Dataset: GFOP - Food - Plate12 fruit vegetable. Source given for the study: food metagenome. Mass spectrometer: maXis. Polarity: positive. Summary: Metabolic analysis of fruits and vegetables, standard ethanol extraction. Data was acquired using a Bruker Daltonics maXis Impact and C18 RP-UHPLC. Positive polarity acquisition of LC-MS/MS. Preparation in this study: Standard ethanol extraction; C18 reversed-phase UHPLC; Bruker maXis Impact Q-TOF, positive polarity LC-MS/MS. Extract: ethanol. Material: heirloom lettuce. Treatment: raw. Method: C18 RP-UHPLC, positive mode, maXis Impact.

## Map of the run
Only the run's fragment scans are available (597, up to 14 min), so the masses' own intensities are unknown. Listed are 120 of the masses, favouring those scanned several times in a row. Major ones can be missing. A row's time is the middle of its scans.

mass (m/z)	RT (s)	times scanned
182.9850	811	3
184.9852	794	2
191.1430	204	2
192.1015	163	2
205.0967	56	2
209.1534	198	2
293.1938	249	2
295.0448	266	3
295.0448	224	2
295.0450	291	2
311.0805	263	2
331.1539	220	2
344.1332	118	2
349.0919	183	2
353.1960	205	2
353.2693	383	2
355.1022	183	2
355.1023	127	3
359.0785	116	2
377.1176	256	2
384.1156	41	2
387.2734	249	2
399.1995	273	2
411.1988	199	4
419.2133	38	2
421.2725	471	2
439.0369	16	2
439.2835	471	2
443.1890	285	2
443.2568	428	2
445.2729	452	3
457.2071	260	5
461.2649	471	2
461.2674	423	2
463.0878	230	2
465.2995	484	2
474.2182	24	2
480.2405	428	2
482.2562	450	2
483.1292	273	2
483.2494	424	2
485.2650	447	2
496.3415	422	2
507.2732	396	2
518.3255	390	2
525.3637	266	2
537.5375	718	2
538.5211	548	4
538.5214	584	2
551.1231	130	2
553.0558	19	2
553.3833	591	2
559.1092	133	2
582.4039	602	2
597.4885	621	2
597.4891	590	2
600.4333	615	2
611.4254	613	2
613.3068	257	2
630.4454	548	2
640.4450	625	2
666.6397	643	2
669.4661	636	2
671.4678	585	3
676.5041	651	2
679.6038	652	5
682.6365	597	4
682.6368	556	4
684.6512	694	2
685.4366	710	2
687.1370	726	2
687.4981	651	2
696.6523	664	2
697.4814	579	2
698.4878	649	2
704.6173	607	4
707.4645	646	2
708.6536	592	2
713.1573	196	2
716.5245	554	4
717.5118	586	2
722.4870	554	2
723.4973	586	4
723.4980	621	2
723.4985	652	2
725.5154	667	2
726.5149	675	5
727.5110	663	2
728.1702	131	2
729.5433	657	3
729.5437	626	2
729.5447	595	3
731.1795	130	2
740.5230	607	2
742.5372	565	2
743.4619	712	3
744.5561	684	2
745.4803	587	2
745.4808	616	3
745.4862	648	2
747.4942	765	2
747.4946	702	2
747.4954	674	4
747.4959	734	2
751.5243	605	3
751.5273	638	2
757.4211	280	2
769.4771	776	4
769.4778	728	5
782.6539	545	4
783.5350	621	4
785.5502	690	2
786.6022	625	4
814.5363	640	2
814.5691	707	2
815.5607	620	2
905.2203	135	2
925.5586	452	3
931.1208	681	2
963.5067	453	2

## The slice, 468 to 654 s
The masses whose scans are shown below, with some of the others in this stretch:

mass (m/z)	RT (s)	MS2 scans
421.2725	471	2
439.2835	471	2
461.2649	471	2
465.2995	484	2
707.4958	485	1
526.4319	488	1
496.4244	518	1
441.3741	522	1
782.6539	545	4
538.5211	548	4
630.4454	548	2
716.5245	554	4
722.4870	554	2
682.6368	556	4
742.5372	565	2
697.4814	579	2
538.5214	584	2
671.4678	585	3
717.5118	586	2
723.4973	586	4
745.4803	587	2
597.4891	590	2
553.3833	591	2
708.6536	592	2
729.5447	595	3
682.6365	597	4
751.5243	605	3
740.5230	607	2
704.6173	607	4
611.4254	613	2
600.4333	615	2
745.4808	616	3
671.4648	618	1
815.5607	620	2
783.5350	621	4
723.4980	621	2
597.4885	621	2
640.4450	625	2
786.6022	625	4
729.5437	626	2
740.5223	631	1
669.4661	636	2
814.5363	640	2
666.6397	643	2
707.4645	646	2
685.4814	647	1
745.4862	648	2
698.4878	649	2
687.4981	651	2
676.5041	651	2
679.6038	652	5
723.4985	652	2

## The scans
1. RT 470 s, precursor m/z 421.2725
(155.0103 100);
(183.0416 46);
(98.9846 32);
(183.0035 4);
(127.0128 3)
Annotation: Best ion formula, uncertain: C21H42O6P+. Estimated probability 0.58.
Assigned peaks: 183.0416 C5H12O5P+ | 155.0103 C3H8O5P+ | 98.9846 H4O4P+

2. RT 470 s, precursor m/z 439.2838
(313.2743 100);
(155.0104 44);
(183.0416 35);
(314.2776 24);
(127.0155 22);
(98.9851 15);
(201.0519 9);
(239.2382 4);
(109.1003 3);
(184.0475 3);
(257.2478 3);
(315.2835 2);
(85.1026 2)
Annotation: Tentatively CCCCCCCCCCCCCCCC(=O)OCC(O)COP(=O)(O)OCC or a related isomer (C21H43O7P, [M+H]+). Estimated probability 0.69. Class: Glycerophospholipids.
Assigned peaks: 313.2743 C19H37O3+ (C2H7O4P lost) | 201.0519 C5H14O6P+ | 183.0416 C5H12O5P+ | 155.0104 C3H8O5P+ | 127.0155 C2H8O4P+ | 98.9851 H4O4P+

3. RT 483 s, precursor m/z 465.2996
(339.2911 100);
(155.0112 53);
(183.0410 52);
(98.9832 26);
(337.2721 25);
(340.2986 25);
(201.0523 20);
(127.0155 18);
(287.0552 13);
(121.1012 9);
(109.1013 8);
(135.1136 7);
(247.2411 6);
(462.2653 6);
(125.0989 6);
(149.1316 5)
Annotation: C23H46O7P+; most likely C23H45O7P as [M+H]+. No structure assigned. Estimated probability 0.95. Class: Glycerophospholipids.
Candidates for C23H45O7P [M+H]+, with the chance of each: 48% CCCCCCCCC=CCCCCCCCC(=O)OCC(O)COP(=O)(O)OCC | 19% CCCCCCCCC=CCCCCCCCC(=O)OCC(O)COP(=O)(OC)OC | 33% other
Assigned peaks: 339.2911 C21H39O3+ (C2H7O4P lost) | 337.2721 C21H37O3+ | 247.2411 C18H31+ | 201.0523 C5H14O6P+ | 183.0410 C5H12O5P+ | 155.0112 C3H8O5P+ | 149.1316 C11H17+ | 127.0155 C2H8O4P+ | 121.1012 C9H13+ | 109.1013 C8H13+ | 98.9832 H4O4P+

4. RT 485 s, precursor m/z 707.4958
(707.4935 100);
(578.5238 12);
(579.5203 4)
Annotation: Best ion formula, uncertain: C35H72NaO12+. This ion alone may not settle the call.

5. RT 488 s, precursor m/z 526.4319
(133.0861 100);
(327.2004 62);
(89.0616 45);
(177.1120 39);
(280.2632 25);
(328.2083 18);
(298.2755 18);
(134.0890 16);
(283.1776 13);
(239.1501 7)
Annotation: The ion is C27H60NO8+. Estimated probability 0.99. Class: Organooxygen compounds.
Assigned peaks: 327.2004 C14H31O8+ (C13H29N lost) | 280.2632 C18H34NO+ | 239.1501 C10H23O6+

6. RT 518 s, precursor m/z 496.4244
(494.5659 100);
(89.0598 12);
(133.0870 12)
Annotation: Best ion formula, uncertain: C26H58NO7+. Some main peaks are unassigned, so the spectrum may be mixed.

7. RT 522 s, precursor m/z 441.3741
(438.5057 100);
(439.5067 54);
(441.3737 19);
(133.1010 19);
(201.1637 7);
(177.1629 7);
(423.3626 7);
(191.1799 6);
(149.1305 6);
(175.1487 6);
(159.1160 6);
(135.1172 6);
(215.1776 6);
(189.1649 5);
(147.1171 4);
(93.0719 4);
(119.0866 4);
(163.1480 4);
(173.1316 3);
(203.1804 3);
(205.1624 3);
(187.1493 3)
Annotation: Small ions: 135.1172 C10H15+, 133.1010 C10H13+. No confident formula. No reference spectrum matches.

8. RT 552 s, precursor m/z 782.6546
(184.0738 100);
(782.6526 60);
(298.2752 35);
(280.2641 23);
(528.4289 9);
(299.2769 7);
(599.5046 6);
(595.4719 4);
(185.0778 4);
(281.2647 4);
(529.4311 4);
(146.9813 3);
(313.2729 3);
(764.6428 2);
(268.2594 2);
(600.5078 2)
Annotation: No confident formula. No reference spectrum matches. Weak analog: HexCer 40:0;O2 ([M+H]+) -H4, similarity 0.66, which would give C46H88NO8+.

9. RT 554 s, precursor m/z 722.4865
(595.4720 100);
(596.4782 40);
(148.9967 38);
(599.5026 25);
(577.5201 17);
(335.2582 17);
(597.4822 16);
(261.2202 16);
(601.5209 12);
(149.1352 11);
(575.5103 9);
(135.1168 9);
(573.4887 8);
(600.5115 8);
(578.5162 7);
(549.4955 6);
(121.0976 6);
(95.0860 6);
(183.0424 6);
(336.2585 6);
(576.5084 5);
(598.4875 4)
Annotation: Small ions: 135.1168 C10H15+, 95.0860 C7H11+. No confident formula. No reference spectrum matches.

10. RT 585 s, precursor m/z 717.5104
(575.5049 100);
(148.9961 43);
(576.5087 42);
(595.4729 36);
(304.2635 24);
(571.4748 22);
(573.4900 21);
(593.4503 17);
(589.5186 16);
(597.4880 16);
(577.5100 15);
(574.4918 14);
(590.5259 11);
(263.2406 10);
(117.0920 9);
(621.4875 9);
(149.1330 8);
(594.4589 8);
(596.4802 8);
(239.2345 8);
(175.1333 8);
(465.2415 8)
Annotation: Best ion formula, uncertain: C39H74O9P+. This scan alone may not settle the call. Estimated probability 0.72.
Candidates for C39H73O9P [M+H]+, with the chance of each: 24% Phosphatidyl ethanol, CCCCCCC=CCCCCCCCC(=O)OC(COC(=O)CCCCCCCC=CCCCCCCCC)COP(=O)(O)OCCO | 18% CCCCCCC=CCCCCCCCCCC(=O)OC(COC(=O)CCCCCCCC=CCCCCCC)COP(=O)(O)OCCO | 58% other
Assigned peaks: 621.4875 C34H70O7P+ (C5H4O2 lost) | 597.4880 C32H70O7P+ (C7H4O2 lost) | 595.4729 C32H68O7P+ (C7H6O2 lost) | 593.4503 C32H66O7P+ (C7H8O2 lost) | 589.5186 C38H69O4+ (CH5O5P lost) | 575.5049 C37H67O4+ (C2H7O5P lost) | 573.4900 C37H65O4+ | 571.4748 C37H63O4+ | 175.1333 C9H19O3+ | 149.1330 C11H17+ | 117.0920 C6H13O2+

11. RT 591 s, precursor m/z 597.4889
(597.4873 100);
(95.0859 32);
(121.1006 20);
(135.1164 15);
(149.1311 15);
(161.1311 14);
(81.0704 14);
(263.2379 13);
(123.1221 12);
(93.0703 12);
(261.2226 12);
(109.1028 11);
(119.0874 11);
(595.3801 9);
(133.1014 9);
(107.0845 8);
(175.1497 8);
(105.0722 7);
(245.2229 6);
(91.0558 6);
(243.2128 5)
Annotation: Best ion formula, uncertain: C39H65O4+. Estimated probability 0.68.
Assigned peaks: 597.4873 C39H65O4+ (precursor) | 263.2379 C18H31O+ | 261.2226 C18H29O+ | 243.2128 C18H27+ | 175.1497 C13H19+ | 135.1164 C10H15+ | 133.1014 C10H13+ | 121.1006 C9H13+ | 107.0845 C8H11+ | 95.0859 C7H11+ | 93.0703 C7H9+ | 81.0704 C6H9+

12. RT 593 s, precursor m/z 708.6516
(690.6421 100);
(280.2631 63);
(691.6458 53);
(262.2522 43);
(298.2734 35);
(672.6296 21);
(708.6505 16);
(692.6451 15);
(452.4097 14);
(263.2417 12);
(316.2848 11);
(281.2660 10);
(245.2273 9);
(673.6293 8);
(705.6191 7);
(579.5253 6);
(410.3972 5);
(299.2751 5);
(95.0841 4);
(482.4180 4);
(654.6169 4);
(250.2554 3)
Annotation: Tentatively the lipid Cer 44:2;O4 (C44H85NO5, [M+H]+). Estimated probability 0.69.
Assigned peaks: 708.6505 C44H86NO5+ (precursor) | 690.6421 C44H84NO4+ (H2O lost) | 672.6296 C44H82NO3+ (2 H2O lost) | 452.4097 C28H54NO3+ | 410.3972 C26H52NO2+ | 316.2848 C18H38NO3+ | 298.2734 C18H36NO2+ | 280.2631 C18H34NO+ | 262.2522 C18H32N+ | 245.2273 C18H29+

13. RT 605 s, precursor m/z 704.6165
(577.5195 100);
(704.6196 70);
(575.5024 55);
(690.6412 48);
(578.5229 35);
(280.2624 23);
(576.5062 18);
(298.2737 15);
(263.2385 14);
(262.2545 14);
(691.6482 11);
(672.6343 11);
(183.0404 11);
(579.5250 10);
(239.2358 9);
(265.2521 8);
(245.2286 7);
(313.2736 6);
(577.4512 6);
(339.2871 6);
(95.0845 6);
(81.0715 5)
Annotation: Likely the lipid Cer 42:1;O4 (C42H83NO5, [M+Na]+). This ion alone may not settle the call. Estimated probability 0.84.
Assigned peaks: 704.6196 C42H83NNaO5+ (precursor) | 575.5024 C35H68NaO4+ (C7H15NO lost) | 313.2736 C19H37O3+ | 298.2737 C18H36NO2+ | 263.2385 C18H31O+ | 262.2545 C18H32N+ | 245.2286 C18H29+ | 239.2358 C16H31O+

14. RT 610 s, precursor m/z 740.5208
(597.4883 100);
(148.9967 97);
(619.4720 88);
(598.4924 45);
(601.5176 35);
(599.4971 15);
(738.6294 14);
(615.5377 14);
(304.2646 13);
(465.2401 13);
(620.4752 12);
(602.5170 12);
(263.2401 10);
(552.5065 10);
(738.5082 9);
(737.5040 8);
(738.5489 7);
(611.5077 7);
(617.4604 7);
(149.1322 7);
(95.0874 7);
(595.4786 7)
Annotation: Best ion formula, uncertain: C41H75NO8P+. Estimated probability 0.88. Class: Glycerophospholipids.
Candidates for C41H71O8P [M+NH4]+, with the chance of each: 22% CCC=CCC=CCC=CCCCCCCCC(=O)OC(COC(=O)CCCCCCCC=CCC=CCCCCC)COP(=O)(O)OCC | 78% other
Assigned peaks: 619.4720 C34H68O7P+ (C7H7NO lost) | 615.5377 C40H71O4+ (CH4NO4P lost) | 611.5077 C40H67O4+ | 602.5170 C38H68NO4+ (C3H7O4P lost) | 601.5176 C39H69O4+ (C2H6NO4P lost) | 304.2646 C20H34NO+ | 149.1322 C11H17+

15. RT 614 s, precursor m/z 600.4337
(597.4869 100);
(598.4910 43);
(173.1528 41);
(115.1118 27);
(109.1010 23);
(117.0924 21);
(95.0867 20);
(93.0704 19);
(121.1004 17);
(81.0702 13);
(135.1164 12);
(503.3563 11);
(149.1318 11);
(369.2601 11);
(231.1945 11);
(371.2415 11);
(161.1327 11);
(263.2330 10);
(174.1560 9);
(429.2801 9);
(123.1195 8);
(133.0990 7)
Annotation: Small ions: 161.1327 C12H17+, 117.0924 C6H13O2+, 109.1010 C8H13+, 95.0867 C7H11+, 93.0704 C7H9+, 81.0702 C6H9+. No confident formula. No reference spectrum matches.

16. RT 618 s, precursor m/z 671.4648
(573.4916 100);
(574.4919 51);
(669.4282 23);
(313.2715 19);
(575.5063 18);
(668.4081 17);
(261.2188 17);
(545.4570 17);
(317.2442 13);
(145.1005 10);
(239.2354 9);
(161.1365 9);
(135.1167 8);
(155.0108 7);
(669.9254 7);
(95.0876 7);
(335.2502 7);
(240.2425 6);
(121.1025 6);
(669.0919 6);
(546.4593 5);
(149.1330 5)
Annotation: C37H68O8P+; most likely C37H67O8P as [M+H]+. No structure assigned. Estimated probability 0.94. Class: Glycerophospholipids.
Assigned peaks: 575.5063 C37H67O4+ (HO4P lost) | 573.4916 C37H65O4+ (H3PO4 lost) | 545.4570 C35H61O4+ (C2H7O4P lost) | 313.2715 C19H37O3+ | 239.2354 C16H31O+ | 155.0108 C3H8O5P+ | 149.1330 C11H17+ | 145.1005 C11H13+ | 135.1167 C10H15+ | 121.1025 C9H13+

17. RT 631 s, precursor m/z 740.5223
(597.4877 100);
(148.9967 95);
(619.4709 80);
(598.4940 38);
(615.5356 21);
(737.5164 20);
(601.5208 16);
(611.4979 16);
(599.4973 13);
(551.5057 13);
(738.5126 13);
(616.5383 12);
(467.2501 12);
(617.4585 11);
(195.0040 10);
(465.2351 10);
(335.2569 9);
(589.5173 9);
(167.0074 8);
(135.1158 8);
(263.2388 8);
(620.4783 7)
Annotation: Best ion formula, uncertain: C41H75NO8P+. Estimated probability 0.88. Class: Glycerophospholipids.
Candidates for C41H71O8P [M+NH4]+, with the chance of each: 22% CCC=CCC=CCC=CCCCCCCCC(=O)OC(COC(=O)CCCCCCCC=CCC=CCCCCC)COP(=O)(O)OCC | 78% other
Assigned peaks: 620.4783 C37H67NO4P+ (C4H8O4 lost) | 619.4709 C34H68O7P+ (C7H7NO lost) | 617.4585 C34H66O7P+ (C7H9NO lost) | 615.5356 C40H71O4+ (CH4NO4P lost) | 601.5208 C39H69O4+ (C2H6NO4P lost) | 589.5173 C38H69O4+ (C3H6NO4P lost) | 551.5057 C35H67O4+ (C6H8NO4P lost) | 335.2569 C21H35O3+ | 263.2388 C18H31O+ | 195.0040 C5H8O6P+ | 135.1158 C10H15+

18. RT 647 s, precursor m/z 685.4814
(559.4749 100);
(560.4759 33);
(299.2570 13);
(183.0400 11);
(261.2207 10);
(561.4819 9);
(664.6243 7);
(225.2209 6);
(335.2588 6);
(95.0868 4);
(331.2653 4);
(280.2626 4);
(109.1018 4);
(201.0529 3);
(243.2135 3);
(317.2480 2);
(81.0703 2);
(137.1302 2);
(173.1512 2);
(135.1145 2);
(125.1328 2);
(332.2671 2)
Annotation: Tentatively CCC=CCC=CCC=CCCCCCCCC(=O)OC(COC(=O)CCCCCCCCCCCCCC)COP(=O)(O)OCC or a related isomer (C38H69O8P, [M+H]+). Estimated probability 0.51. Class: Glycerophospholipids.
Assigned peaks: 559.4749 C36H63O4+ (C2H7O4P lost) | 335.2588 C21H35O3+ | 299.2570 C18H35O3+ | 261.2207 C18H29O+ | 225.2209 C15H29O+ | 95.0868 C7H11+

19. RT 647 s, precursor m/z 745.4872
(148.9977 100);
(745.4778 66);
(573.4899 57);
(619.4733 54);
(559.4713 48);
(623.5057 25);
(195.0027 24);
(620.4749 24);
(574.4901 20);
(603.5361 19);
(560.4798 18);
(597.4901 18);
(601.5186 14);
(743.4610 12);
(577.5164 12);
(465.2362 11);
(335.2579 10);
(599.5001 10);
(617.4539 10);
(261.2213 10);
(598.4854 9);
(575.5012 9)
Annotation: No confident formula. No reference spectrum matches.

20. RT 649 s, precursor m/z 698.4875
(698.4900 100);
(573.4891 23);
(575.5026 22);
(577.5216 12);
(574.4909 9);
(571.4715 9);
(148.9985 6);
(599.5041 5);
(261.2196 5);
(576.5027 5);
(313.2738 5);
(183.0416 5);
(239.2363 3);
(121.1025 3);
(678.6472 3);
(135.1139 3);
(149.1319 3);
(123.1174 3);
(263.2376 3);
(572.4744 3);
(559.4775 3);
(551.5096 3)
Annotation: Small ions: 123.1174 C9H15+, 121.1025 C9H13+. No confident formula. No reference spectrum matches.

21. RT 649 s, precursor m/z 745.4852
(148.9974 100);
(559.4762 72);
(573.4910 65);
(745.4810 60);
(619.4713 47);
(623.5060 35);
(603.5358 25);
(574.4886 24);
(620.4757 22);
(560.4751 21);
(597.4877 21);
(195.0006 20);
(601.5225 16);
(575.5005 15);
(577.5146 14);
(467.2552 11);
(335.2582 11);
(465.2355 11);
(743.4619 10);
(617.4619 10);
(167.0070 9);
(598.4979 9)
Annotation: C41H71NaO8P+; most likely C41H71O8P as [M+Na]+. No structure assigned. Estimated probability 0.72.
Candidates for C41H71O8P [M+Na]+, with the chance of each: 47% CCC=CCC=CCC=CCCCCCCCC(=O)OC(COC(=O)CCCCCCCC=CCC=CCCCCC)COP(=O)(O)OCC | 3% CCC=CCC=CCC=CCCCCCCCCCC(=O)OC(COC(=O)CCCCCCCC=CCC=CCCC)COP(=O)(O)OCC | 50% other
Assigned peaks: 745.4810 C41H71NaO8P+ (precursor) | 623.5060 C39H68NaO4+ (C2H3O4P lost) | 603.5358 C39H71O4+ (C2NaO4P lost) | 601.5225 C39H69O4+ (C2H2NaO4P lost) | 573.4910 C37H65O4+ (C4H6NaO4P lost) | 559.4762 C36H63O4+ (C5H8NaO4P lost) | 465.2355 C23H39NaO6P+ | 167.0070 C2H9NaO5P+ | 148.9974 C2H7NaO4P+

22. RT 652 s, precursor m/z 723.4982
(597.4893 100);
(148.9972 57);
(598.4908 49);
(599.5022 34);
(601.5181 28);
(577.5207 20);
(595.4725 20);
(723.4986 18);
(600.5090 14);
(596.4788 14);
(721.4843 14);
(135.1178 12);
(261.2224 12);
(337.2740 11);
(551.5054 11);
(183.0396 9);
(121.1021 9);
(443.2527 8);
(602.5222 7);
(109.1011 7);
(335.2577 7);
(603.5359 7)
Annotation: Appears at about the same time as scan 21, and the two masses fit one molecule, C41H71O8P, as [M+Na]+ there and [M+H]+ here. From this scan alone: Tentatively CCCCCC=CCC=CCCCCCCCC(=O)OCC(COP(=O)(O)OCC)OC(=O)CCCCCCCCCCCCCCC or a related isomer (C39H73O8P, [M+Na]+). Estimated probability 0.51. Class: Glycerophospholipids. This ion alone may not settle the call.
Assigned peaks: 723.4986 C39H73NaO8P+ (precursor) | 603.5359 C37H72NaO4+ (C2HO4P lost) | 601.5181 C37H70NaO4+ (C2H3O4P lost) | 599.5022 C37H68NaO4+ (C2H5O4P lost) | 261.2224 C18H29O+ | 148.9972 C2H7NaO4P+ | 135.1178 C10H15+ | 121.1021 C9H13+ | 109.1011 C8H13+

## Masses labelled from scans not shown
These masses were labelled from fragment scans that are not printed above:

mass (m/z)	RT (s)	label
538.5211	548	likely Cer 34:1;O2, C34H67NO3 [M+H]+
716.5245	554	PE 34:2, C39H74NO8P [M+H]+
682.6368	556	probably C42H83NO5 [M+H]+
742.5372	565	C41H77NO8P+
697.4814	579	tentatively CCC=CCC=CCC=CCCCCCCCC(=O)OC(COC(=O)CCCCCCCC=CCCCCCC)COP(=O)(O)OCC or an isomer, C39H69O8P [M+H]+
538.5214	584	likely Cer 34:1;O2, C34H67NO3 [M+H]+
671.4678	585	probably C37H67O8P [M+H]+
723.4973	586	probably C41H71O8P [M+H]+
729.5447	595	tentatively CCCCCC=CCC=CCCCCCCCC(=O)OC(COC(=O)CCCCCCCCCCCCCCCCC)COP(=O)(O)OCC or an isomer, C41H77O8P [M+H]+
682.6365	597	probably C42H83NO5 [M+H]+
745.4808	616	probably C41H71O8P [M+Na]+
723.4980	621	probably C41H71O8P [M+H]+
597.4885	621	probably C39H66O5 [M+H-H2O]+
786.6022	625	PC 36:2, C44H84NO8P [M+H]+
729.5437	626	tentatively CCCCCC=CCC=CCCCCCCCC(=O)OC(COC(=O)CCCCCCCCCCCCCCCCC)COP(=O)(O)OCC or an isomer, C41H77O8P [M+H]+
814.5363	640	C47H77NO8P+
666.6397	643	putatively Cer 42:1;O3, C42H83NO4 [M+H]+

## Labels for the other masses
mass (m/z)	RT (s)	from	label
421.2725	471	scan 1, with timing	probably [M+H-H2O]+ of the molecule that gives 439.2835 (tentatively CCCCCCCCCCCCCCCC(=O)OCC(O)COP(=O)(O)OCC or an isomer)
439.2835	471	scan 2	tentatively CCCCCCCCCCCCCCCC(=O)OCC(O)COP(=O)(O)OCC or an isomer, C21H43O7P [M+H]+
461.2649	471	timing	probably [M+Na]+ of the molecule that gives 439.2835 (tentatively CCCCCCCCCCCCCCCC(=O)OCC(O)COP(=O)(O)OCC or an isomer)
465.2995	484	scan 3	probably C23H45O7P [M+H]+
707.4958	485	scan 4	tentatively C35H72NaO12+
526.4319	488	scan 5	C27H60NO8+
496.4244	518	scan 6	tentatively C26H58NO7+ (the spectrum may be mixed)
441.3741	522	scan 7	unknown
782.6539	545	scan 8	unknown
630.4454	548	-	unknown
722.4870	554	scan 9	unknown
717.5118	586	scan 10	tentatively C39H74O9P+
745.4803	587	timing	probably [M+Na]+ of the molecule that gives 723.4973 (C41H71O8P)
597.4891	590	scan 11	tentatively C39H65O4+
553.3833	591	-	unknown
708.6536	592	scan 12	tentatively Cer 44:2;O4, C44H85NO5 [M+H]+
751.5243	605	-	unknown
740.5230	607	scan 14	tentatively C41H75NO8P+
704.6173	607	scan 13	likely Cer 42:1;O4, C42H83NO5 [M+Na]+
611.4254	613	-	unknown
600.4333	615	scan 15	unknown
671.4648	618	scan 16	probably C37H67O8P [M+H]+
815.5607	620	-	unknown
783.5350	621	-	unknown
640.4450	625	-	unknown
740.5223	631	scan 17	tentatively C41H75NO8P+
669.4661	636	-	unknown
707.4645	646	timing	probably [M+Na]+ of the molecule that gives 685.4814 (C38H69O8P)
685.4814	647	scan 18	tentatively CCC=CCC=CCC=CCCCCCCCC(=O)OC(COC(=O)CCCCCCCCCCCCCC)COP(=O)(O)OCC or an isomer, C38H69O8P [M+H]+
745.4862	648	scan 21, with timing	probably C41H71O8P [M+Na]+, though it may just be [M+2Na-H]+ of the molecule that gives 723.4985 (C39H73O8P)
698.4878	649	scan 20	unknown
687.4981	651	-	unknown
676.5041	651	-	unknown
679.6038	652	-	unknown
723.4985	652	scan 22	tentatively CCCCCC=CCC=CCCCCCCCC(=O)OCC(COP(=O)(O)OCC)OC(=O)CCCCCCCCCCCCCCC or an isomer, C39H73O8P [M+Na]+

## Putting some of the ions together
- At 471 s, 3 masses probably come from one molecule, tentatively CCCCCCCCCCCCCCCC(=O)OCC(O)COP(=O)(O)OCC or an isomer (C21H43O7P): 439.2835 [M+H]+, 461.2649 [M+Na]+ and 421.2725 [M+H-H2O]+.
- At 586 s, 2 masses probably come from one molecule, C41H71O8P: 723.4973 [M+H]+ and 745.4803 [M+Na]+.
- At 647 s, 2 masses probably come from one molecule, tentatively CCC=CCC=CCC=CCCCCCCCC(=O)OC(COC(=O)CCCCCCCCCCCCCC)COP(=O)(O)OCC or an isomer (C38H69O8P): 685.4814 [M+H]+ and 707.4645 [M+Na]+.